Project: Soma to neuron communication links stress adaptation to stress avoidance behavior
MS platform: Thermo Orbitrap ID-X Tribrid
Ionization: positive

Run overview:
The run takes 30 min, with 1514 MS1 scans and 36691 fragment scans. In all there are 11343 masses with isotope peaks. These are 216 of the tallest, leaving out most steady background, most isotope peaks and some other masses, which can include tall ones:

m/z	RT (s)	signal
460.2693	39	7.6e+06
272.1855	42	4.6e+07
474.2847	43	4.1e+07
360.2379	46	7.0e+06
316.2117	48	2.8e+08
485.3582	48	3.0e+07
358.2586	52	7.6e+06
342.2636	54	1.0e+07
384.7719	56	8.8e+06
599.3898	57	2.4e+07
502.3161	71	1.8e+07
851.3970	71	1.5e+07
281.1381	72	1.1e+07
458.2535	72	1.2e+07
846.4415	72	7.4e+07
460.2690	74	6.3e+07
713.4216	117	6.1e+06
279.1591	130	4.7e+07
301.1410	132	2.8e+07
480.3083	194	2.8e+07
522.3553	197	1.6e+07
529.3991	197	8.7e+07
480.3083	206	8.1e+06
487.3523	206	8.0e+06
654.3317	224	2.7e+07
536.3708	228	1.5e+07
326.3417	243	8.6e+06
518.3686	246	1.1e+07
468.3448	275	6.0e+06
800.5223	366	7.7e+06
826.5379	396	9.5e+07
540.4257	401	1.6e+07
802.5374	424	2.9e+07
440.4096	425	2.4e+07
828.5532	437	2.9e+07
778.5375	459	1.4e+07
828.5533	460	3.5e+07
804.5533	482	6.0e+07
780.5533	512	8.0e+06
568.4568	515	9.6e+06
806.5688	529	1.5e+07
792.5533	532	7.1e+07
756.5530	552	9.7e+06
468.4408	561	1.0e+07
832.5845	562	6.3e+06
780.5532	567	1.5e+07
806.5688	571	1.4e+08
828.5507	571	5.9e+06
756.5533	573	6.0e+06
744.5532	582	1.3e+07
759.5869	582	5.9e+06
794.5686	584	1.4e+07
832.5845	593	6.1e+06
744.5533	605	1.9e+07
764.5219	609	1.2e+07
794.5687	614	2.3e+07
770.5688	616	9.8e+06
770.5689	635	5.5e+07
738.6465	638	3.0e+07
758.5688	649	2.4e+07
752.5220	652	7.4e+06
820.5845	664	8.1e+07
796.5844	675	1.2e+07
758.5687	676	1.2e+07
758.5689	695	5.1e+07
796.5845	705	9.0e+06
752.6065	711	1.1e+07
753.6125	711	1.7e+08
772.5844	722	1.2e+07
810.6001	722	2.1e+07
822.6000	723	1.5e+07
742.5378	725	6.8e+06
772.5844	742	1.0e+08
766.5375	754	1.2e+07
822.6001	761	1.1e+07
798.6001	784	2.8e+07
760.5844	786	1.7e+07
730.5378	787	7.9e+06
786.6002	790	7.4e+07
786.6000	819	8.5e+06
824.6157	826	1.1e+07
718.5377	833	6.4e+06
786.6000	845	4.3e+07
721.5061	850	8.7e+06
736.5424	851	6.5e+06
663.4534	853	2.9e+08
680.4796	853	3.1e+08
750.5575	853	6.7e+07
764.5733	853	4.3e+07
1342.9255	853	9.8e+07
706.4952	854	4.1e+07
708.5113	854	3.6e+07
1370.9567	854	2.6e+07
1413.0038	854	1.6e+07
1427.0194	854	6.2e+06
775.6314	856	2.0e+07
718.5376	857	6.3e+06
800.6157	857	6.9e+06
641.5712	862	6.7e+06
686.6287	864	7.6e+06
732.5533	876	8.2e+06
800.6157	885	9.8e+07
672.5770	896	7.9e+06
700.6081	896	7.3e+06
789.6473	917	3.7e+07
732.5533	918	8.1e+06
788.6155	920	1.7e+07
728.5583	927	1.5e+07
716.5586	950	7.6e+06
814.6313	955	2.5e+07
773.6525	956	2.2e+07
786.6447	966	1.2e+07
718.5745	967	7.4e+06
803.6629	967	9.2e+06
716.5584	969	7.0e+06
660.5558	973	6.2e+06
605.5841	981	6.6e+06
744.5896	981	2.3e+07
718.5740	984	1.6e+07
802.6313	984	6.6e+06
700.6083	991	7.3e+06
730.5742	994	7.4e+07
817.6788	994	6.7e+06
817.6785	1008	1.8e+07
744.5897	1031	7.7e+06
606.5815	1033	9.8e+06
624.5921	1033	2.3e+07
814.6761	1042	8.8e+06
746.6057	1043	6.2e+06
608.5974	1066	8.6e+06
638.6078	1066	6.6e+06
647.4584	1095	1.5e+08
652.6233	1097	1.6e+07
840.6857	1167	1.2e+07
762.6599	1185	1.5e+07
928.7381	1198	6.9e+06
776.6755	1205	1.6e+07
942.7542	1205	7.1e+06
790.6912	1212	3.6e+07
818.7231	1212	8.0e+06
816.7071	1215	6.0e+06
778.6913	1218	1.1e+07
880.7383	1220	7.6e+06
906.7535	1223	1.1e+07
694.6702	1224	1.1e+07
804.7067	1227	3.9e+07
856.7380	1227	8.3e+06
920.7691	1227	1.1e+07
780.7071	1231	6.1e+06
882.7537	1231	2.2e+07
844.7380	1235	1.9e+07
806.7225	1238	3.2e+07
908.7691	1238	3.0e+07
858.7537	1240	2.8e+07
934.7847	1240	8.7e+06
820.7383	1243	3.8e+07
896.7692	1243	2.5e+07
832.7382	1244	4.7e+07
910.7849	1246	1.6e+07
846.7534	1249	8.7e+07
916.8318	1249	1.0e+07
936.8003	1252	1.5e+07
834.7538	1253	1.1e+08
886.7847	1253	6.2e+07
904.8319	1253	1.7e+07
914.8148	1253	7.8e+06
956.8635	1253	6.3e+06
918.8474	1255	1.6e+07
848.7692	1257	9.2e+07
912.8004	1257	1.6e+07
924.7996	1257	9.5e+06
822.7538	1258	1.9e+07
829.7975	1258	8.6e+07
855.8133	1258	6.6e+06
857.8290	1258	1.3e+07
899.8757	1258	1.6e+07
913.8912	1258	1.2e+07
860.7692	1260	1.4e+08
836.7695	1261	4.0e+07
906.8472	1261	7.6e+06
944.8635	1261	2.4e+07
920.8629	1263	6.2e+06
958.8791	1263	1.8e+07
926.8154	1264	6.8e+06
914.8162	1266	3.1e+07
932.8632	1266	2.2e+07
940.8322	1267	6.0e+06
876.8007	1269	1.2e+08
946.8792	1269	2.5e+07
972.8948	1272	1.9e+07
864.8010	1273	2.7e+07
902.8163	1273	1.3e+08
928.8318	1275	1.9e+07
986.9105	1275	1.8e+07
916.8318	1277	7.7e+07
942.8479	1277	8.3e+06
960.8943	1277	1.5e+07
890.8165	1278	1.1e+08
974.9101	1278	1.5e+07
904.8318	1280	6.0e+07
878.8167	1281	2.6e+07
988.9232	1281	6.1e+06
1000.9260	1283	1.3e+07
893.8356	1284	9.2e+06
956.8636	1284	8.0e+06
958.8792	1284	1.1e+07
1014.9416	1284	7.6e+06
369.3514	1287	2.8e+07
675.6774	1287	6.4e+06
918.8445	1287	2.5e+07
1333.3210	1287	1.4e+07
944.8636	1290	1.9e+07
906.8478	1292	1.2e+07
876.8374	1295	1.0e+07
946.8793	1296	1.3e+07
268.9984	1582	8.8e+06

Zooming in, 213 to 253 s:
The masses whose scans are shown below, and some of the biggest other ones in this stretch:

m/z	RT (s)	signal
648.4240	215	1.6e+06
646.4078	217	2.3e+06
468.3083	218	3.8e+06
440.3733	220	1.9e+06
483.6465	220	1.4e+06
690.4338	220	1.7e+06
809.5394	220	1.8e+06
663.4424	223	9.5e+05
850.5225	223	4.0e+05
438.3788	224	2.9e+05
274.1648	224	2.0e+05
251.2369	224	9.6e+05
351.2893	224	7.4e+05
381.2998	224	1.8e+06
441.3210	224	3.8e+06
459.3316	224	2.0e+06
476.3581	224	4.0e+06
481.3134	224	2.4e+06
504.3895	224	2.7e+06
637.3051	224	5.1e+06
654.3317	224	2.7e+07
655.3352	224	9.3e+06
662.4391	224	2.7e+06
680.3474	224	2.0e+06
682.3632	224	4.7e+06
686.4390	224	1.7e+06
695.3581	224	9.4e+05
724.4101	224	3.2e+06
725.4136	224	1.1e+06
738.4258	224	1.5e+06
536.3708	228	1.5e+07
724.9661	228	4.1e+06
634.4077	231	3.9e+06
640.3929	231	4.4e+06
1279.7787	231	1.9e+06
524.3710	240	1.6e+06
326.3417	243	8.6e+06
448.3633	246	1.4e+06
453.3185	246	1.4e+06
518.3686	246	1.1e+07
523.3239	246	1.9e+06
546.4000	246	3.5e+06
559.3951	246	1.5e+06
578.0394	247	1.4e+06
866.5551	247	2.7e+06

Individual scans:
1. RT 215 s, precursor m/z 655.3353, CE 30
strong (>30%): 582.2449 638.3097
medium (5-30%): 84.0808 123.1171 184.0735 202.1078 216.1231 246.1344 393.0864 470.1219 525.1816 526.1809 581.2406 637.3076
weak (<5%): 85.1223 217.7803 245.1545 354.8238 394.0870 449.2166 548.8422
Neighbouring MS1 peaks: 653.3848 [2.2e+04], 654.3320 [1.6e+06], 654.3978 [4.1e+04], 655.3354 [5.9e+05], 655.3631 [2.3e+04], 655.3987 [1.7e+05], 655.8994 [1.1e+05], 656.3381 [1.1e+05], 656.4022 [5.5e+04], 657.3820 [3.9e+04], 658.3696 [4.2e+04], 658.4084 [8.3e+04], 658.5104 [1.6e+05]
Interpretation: Tentative composition C32H57KO9P+. Another ion of the same compound would help confirm this. Some main peaks are unassigned, so the spectrum may be mixed.

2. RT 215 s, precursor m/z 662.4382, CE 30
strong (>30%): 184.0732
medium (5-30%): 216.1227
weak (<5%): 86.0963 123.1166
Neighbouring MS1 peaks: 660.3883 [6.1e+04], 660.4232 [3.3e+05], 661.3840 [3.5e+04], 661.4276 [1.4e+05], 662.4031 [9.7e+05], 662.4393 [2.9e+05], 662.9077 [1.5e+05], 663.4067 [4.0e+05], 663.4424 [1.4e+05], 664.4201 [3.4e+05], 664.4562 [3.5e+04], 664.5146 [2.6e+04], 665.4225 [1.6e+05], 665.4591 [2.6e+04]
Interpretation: Likely the lipid PS O-28:2 (C34H64NO9P, [M+H]+). Estimated probability 0.74. The spectrum may be mixed.
Peak assignments:
216.1227 = C10H18NO4+
184.0732 = C5H15NO4P+

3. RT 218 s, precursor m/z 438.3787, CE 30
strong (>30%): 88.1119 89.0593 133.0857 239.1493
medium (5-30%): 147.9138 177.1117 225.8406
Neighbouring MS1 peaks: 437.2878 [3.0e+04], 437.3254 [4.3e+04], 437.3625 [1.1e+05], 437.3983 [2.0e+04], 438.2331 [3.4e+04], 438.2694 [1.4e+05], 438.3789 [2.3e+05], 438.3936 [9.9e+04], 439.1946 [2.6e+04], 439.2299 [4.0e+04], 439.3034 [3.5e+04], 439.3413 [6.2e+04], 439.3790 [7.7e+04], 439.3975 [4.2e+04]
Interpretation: Composition C23H52NO6+; not identified further. Estimated probability 0.96. Likely class: Organooxygen compounds.
Peak assignments:
239.1493 = C10H23O6+

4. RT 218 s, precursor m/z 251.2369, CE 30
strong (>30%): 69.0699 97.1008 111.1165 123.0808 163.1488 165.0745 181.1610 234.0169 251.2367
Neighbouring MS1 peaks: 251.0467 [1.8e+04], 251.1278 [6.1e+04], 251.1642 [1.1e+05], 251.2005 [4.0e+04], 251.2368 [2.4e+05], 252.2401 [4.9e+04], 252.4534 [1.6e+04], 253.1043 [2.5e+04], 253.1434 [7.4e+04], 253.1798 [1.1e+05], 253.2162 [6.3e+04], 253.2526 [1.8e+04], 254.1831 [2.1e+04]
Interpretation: Composition C17H31O+; not identified further. Estimated probability 0.92.
Peak assignments:
251.2367 = C17H31O+ precursor
163.1488 = C12H19+ loss of C5H12O
123.0808 = C8H11O+
111.1165 = C8H15+
97.1008 = C7H13+
69.0699 = C5H9+

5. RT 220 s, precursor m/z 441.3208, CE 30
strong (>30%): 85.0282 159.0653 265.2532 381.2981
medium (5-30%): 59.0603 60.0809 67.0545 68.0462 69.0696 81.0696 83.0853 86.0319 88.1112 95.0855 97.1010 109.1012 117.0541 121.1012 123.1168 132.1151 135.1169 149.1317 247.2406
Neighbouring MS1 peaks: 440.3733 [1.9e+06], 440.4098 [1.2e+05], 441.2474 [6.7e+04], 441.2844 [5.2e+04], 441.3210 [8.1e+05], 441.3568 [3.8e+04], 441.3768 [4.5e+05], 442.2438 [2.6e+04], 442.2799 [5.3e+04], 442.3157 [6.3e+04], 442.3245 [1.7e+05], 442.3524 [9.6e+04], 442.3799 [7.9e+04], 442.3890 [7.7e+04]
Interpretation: Tentative composition C25H45O6+.
Peak assignments:
247.2406 = C18H31+
159.0653 = C7H11O4+
149.1317 = C11H17+
135.1169 = C10H15+
123.1168 = C9H15+
121.1012 = C9H13+
117.0541 = C5H9O3+
109.1012 = C8H13+
97.1010 = C7H13+
95.0855 = C7H11+
85.0282 = C4H5O2+
83.0853 = C6H11+
81.0696 = C6H9+
69.0696 = C5H9+
67.0545 = C5H7+

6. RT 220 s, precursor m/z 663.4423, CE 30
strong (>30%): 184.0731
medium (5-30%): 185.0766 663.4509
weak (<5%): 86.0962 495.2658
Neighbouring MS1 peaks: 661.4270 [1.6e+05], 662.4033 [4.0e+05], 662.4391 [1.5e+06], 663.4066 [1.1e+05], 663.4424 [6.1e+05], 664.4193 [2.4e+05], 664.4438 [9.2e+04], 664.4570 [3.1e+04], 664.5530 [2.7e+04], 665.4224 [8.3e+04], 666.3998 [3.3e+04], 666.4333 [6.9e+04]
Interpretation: A weak lead: PS O-28:2, C34H64NO9P, [M+H]+. What was isolated is the M+1 isotope of that ion. Estimated probability 0.69.

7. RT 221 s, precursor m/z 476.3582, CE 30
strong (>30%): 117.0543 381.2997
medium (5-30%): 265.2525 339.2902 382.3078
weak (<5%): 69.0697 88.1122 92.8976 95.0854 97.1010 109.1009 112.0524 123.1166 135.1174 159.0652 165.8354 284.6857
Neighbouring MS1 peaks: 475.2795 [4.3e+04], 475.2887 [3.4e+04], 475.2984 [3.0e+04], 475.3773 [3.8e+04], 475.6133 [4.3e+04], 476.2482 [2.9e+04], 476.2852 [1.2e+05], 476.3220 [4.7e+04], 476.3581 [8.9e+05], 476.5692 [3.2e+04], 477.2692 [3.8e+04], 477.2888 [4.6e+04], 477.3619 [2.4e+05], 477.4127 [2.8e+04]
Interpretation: Likely formula C25H46O7 ([M+NH4]+, ion C25H50NO7+). Estimated probability 0.98.
Peak assignments:
381.2997 = C23H41O4+
265.2525 = C18H33O+
123.1166 = C9H15+
117.0543 = C5H9O3+
97.1010 = C7H13+
Candidates for C25H46O7 [M+NH4]+, with the chance of each:
CCCCCCCCCCCCCCCC(CC(=O)OC(CO)COC(C)=O)OC(C)=O: 9%
other: 91%

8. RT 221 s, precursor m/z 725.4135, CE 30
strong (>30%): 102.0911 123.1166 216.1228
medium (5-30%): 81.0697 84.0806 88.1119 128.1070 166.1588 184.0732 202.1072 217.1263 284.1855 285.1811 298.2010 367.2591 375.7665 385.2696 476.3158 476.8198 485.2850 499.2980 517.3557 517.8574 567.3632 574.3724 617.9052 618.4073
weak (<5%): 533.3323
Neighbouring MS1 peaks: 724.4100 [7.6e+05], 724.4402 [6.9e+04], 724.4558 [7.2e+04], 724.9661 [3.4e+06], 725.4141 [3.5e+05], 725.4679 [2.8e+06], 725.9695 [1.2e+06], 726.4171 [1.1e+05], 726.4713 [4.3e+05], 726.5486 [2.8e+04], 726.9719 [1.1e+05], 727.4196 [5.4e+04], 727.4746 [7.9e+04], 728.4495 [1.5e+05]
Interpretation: Ranked ion formulas (unconfirmed): C37H62N2O10P+, score 0.10. Low-mass fragments fit 166.1588 C11H20N+, 128.1070 C7H14NO+, 123.1166 C9H15+, 102.0911 C5H12NO+, 88.1119 C5H14N+, 84.0806 C5H10N+, 81.0697 C6H9+. The spectrum may be mixed.

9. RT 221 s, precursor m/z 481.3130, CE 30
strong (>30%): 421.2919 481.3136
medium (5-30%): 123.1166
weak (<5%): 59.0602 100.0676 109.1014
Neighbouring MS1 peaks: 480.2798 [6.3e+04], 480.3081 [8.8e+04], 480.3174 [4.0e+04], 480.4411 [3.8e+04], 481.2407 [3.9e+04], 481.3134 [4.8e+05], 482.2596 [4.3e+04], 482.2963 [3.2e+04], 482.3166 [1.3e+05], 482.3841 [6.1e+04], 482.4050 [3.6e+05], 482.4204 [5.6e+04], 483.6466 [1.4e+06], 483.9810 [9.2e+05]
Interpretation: Comes out with scan 7, and the two masses fit one molecule, C25H46O7, as [M+NH4]+ there and [M+Na]+ here. So this ion is probably C25H46NaO7+.
Peak assignments:
481.3136 = C25H46NaO7+ precursor
421.2919 = C23H42NaO5+ loss of C2H4O2
123.1166 = C9H15+
109.1014 = C8H13+

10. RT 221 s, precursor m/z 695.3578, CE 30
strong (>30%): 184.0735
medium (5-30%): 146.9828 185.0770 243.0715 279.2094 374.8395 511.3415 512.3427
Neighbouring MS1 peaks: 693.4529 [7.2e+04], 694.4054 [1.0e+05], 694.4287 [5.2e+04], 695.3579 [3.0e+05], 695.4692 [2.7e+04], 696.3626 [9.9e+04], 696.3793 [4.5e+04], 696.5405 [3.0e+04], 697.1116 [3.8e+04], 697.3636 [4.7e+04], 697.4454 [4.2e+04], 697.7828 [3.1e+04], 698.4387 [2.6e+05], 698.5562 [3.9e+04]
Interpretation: Tentative composition C35H57N2O8P2+. Another ion of the same compound would help confirm this. Estimated probability 0.63.
Peak assignments:
279.2094 = C21H27+
184.0735 = C5H15NO4P+

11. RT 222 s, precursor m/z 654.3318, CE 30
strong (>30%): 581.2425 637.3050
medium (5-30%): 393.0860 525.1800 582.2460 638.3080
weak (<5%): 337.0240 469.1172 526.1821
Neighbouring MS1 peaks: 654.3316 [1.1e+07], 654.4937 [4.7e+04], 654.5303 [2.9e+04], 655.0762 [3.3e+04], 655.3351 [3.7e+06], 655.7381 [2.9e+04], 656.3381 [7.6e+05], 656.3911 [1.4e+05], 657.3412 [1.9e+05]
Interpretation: Tentatively CC(C)(C)c1ccc(OP2(=O)OCC3(CO2)COP(=O)(Oc2ccc(C(C)(C)C)cc2C(C)(C)C)OC3)c(C(C)(C)C)c1 or a related isomer (C33H50O8P2, [M+NH4]+). This scan alone may not settle the call. Estimated probability 0.51.
Peak assignments:
637.3050 = C33H51O8P2+ loss of NH3
581.2425 = C29H43O8P2+ loss of C4H11N
525.1800 = C25H35O8P2+
393.0860 = C15H23O8P2+
337.0240 = C11H15O8P2+
Candidates for C33H50O8P2 [M+NH4]+, with the chance of each:
CC(C)(C)c1ccc(OP2(=O)OCC3(CO2)COP(=O)(Oc2ccc(C(C)(C)C)cc2C(C)(C)C)OC3)c(C(C)(C)C)c1: 36%
CC(C)(C)c1cccc(C(C)(C)C)c1OP1(=O)OCC2(CO1)COP(=O)(Oc1c(C(C)(C)C)cccc1C(C)(C)C)OC2 (in silico): 5%
other: 59%

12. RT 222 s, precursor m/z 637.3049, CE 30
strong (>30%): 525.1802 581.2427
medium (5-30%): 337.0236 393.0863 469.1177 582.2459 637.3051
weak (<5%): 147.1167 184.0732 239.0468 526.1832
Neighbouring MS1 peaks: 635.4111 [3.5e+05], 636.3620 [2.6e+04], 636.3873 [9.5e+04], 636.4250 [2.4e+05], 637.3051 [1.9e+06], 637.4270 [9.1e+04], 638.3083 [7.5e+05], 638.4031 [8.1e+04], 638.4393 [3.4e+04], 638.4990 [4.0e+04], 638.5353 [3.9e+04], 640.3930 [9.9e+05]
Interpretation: Comes out with scan 11, and the two masses fit one molecule, C33H50O8P2, as [M+NH4]+ there and [M+H]+ here. The ion is then C33H51O8P2+.
Peak assignments:
637.3051 = C33H51O8P2+ precursor
581.2427 = C29H43O8P2+ loss of C4H8
525.1802 = C25H35O8P2+
469.1177 = C21H27O8P2+
393.0863 = C15H23O8P2+
337.0236 = C11H15O8P2+
Candidates for C33H50O8P2 [M+H]+, with the chance of each:
CC(C)(C)c1ccc(OP2(=O)OCC3(CO2)COP(=O)(Oc2ccc(C(C)(C)C)cc2C(C)(C)C)OC3)c(C(C)(C)C)c1: 47%
other: 53%

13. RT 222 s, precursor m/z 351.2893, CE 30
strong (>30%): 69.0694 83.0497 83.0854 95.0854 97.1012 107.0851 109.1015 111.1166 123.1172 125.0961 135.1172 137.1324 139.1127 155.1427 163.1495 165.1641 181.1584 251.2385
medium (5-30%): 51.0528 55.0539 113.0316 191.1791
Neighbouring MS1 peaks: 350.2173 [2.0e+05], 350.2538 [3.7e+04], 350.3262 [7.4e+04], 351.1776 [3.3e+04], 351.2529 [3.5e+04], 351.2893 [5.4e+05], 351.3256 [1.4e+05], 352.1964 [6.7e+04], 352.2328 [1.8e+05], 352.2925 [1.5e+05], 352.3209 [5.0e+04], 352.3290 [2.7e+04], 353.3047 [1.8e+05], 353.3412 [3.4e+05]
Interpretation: Composition C22H39O3+; not identified further. Estimated probability 1.00.
Peak assignments:
191.1791 = C14H23+
181.1584 = C12H21O+
165.1641 = C12H21+
155.1427 = C10H19O+
137.1324 = C10H17+
135.1172 = C10H15+
125.0961 = C8H13O+
123.1172 = C9H15+
111.1166 = C8H15+
109.1015 = C8H13+
107.0851 = C8H11+
97.1012 = C7H13+
95.0854 = C7H11+
83.0854 = C6H11+
83.0497 = C5H7O+
69.0694 = C5H9+
55.0539 = C4H7+

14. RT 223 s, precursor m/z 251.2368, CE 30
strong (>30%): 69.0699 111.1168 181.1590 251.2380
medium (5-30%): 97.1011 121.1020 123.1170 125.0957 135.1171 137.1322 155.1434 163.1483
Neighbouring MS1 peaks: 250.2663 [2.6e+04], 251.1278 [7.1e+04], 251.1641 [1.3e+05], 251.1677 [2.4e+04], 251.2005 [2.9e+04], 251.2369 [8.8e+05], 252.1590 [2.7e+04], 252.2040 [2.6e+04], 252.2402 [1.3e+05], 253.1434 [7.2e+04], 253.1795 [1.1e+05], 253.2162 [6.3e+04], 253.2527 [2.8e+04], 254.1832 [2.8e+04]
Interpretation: Composition C17H31O+; not identified further. Estimated probability 0.96.
Peak assignments:
251.2380 = C17H31O+ precursor
181.1590 = C12H21O+ loss of C5H10
163.1483 = C12H19+ loss of C5H12O
155.1434 = C10H19O+ loss of C7H12
137.1322 = C10H17+
135.1171 = C10H15+
125.0957 = C8H13O+
123.1170 = C9H15+
121.1020 = C9H13+
111.1168 = C8H15+
97.1011 = C7H13+
69.0699 = C5H9+

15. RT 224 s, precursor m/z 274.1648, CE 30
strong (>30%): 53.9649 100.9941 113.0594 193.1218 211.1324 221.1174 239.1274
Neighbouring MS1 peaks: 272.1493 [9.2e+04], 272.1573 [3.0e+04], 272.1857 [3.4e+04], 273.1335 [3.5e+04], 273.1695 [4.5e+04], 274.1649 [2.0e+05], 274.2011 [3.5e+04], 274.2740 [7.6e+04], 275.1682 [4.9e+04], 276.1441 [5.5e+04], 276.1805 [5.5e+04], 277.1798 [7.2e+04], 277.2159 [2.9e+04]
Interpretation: Likely formula C13H20O5 ([M+NH4]+, ion C13H24NO5+). Estimated probability 0.96.
Peak assignments:
239.1274 = C13H19O4+ loss of H2O + NH3
221.1174 = C13H17O3+ loss of 2 H2O + NH3
211.1324 = C12H19O3+ loss of CH5NO2
193.1218 = C12H17O2+
113.0594 = C6H9O2+

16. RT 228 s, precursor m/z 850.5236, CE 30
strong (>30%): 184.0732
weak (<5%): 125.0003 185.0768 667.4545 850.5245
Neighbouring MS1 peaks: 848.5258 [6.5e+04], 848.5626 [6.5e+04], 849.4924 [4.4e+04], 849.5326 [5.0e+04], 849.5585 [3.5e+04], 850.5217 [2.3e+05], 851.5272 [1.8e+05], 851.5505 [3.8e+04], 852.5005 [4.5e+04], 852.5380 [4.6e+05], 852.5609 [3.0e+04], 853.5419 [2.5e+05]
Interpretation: Tentative composition C46H77NO11P+. Estimated probability 0.82.
Peak assignments:
850.5245 = C46H77NO11P+ precursor
184.0732 = C5H15NO4P+

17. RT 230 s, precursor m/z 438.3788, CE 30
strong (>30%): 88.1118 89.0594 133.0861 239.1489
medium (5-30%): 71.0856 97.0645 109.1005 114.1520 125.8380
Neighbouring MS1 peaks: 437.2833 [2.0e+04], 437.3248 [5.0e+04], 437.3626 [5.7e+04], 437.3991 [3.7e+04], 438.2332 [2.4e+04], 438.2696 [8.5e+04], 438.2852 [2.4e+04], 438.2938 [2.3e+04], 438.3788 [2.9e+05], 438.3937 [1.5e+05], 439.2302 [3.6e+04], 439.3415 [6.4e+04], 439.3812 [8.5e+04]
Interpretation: Tentative composition C23H52NO6+. Estimated probability 0.69. The spectrum may be mixed.
Peak assignments:
239.1489 = C10H23O6+
109.1005 = C8H13+
97.0645 = C6H9O+
71.0856 = C5H11+

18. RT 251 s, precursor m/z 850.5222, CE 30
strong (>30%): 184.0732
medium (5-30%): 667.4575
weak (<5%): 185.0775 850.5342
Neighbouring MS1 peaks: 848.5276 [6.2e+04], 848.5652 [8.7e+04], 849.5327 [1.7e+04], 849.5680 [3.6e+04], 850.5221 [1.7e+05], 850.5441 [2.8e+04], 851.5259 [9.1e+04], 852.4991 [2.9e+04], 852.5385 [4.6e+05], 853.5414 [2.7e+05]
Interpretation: Tentative composition C46H77NO11P+. Estimated probability 0.82.
Peak assignments:
667.4575 = C41H63O7+
184.0732 = C5H15NO4P+

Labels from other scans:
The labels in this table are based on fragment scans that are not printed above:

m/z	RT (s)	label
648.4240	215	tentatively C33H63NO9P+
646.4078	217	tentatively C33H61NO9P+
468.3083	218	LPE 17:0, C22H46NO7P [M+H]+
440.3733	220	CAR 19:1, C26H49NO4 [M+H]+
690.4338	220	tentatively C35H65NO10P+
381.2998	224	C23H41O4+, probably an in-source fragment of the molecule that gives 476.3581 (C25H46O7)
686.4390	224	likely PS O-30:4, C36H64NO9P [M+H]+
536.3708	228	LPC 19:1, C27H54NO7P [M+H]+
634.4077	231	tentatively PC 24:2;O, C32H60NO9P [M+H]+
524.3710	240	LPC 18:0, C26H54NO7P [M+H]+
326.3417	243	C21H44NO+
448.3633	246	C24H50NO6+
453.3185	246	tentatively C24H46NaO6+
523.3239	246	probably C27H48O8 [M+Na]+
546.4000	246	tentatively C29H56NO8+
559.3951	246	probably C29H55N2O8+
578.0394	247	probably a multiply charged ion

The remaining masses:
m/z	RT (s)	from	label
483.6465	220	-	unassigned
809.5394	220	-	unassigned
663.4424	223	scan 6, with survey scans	probably an isotope peak of 662.4391
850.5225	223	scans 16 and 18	tentatively C46H77NO11P+
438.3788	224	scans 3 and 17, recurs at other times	C23H52NO6+ (perhaps background, or a peak's tail)
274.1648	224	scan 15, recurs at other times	probably C13H20O5 [M+NH4]+ (perhaps background, or a peak's tail)
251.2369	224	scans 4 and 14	C17H31O+
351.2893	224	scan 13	C22H39O3+
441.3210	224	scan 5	tentatively C25H45O6+
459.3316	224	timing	probably [M+H]+ of the molecule that gives 476.3581 (C25H46O7)
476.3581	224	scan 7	probably C25H46O7 [M+NH4]+
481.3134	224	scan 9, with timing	probably [M+Na]+ of the molecule that gives 476.3581 (C25H46O7)
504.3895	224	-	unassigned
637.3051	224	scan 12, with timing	probably [M+H]+ of the molecule that gives 654.3317 (C33H50O8P2), usually a lab contaminant
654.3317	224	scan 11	tentatively CC(C)(C)c1ccc(OP2(=O)OCC3(CO2)COP(=O)(Oc2ccc(C(C)(C)C)cc2C(C)(C)C)OC3)c(C(C)(C)C)c1 or an isomer, C33H50O8P2 [M+NH4]+, usually a lab contaminant
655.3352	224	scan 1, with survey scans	probably an isotope peak of 654.3317, and not the ion that its scan alone suggests
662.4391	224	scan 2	likely PS O-28:2, C34H64NO9P [M+H]+ (the spectrum may be mixed)
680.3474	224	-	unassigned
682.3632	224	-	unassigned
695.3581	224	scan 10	tentatively C35H57N2O8P2+
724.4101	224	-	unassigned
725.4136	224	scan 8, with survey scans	probably an isotope peak of 724.4101
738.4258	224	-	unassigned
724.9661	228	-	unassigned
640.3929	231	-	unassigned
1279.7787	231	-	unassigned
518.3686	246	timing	probably [M+NH4]+ of the molecule that gives 523.3239 (C27H48O8)
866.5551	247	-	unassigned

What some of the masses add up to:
- At 224 s, 2 masses probably come from one molecule, tentatively CC(C)(C)c1ccc(OP2(=O)OCC3(CO2)COP(=O)(Oc2ccc(C(C)(C)C)cc2C(C)(C)C)OC3)c(C(C)(C)C)c1 or an isomer (C33H50O8P2), usually a lab contaminant: 654.3317 [M+NH4]+ and 637.3051 [M+H]+.
- At 224 s, 4 masses probably come from one molecule, C25H46O7: 476.3581 [M+NH4]+, 459.3316 [M+H]+, 481.3134 [M+Na]+ and 381.2998 fragment.
- At 246 s, 2 masses probably come from one molecule, C27H48O8: 523.3239 [M+Na]+ and 518.3686 [M+NH4]+.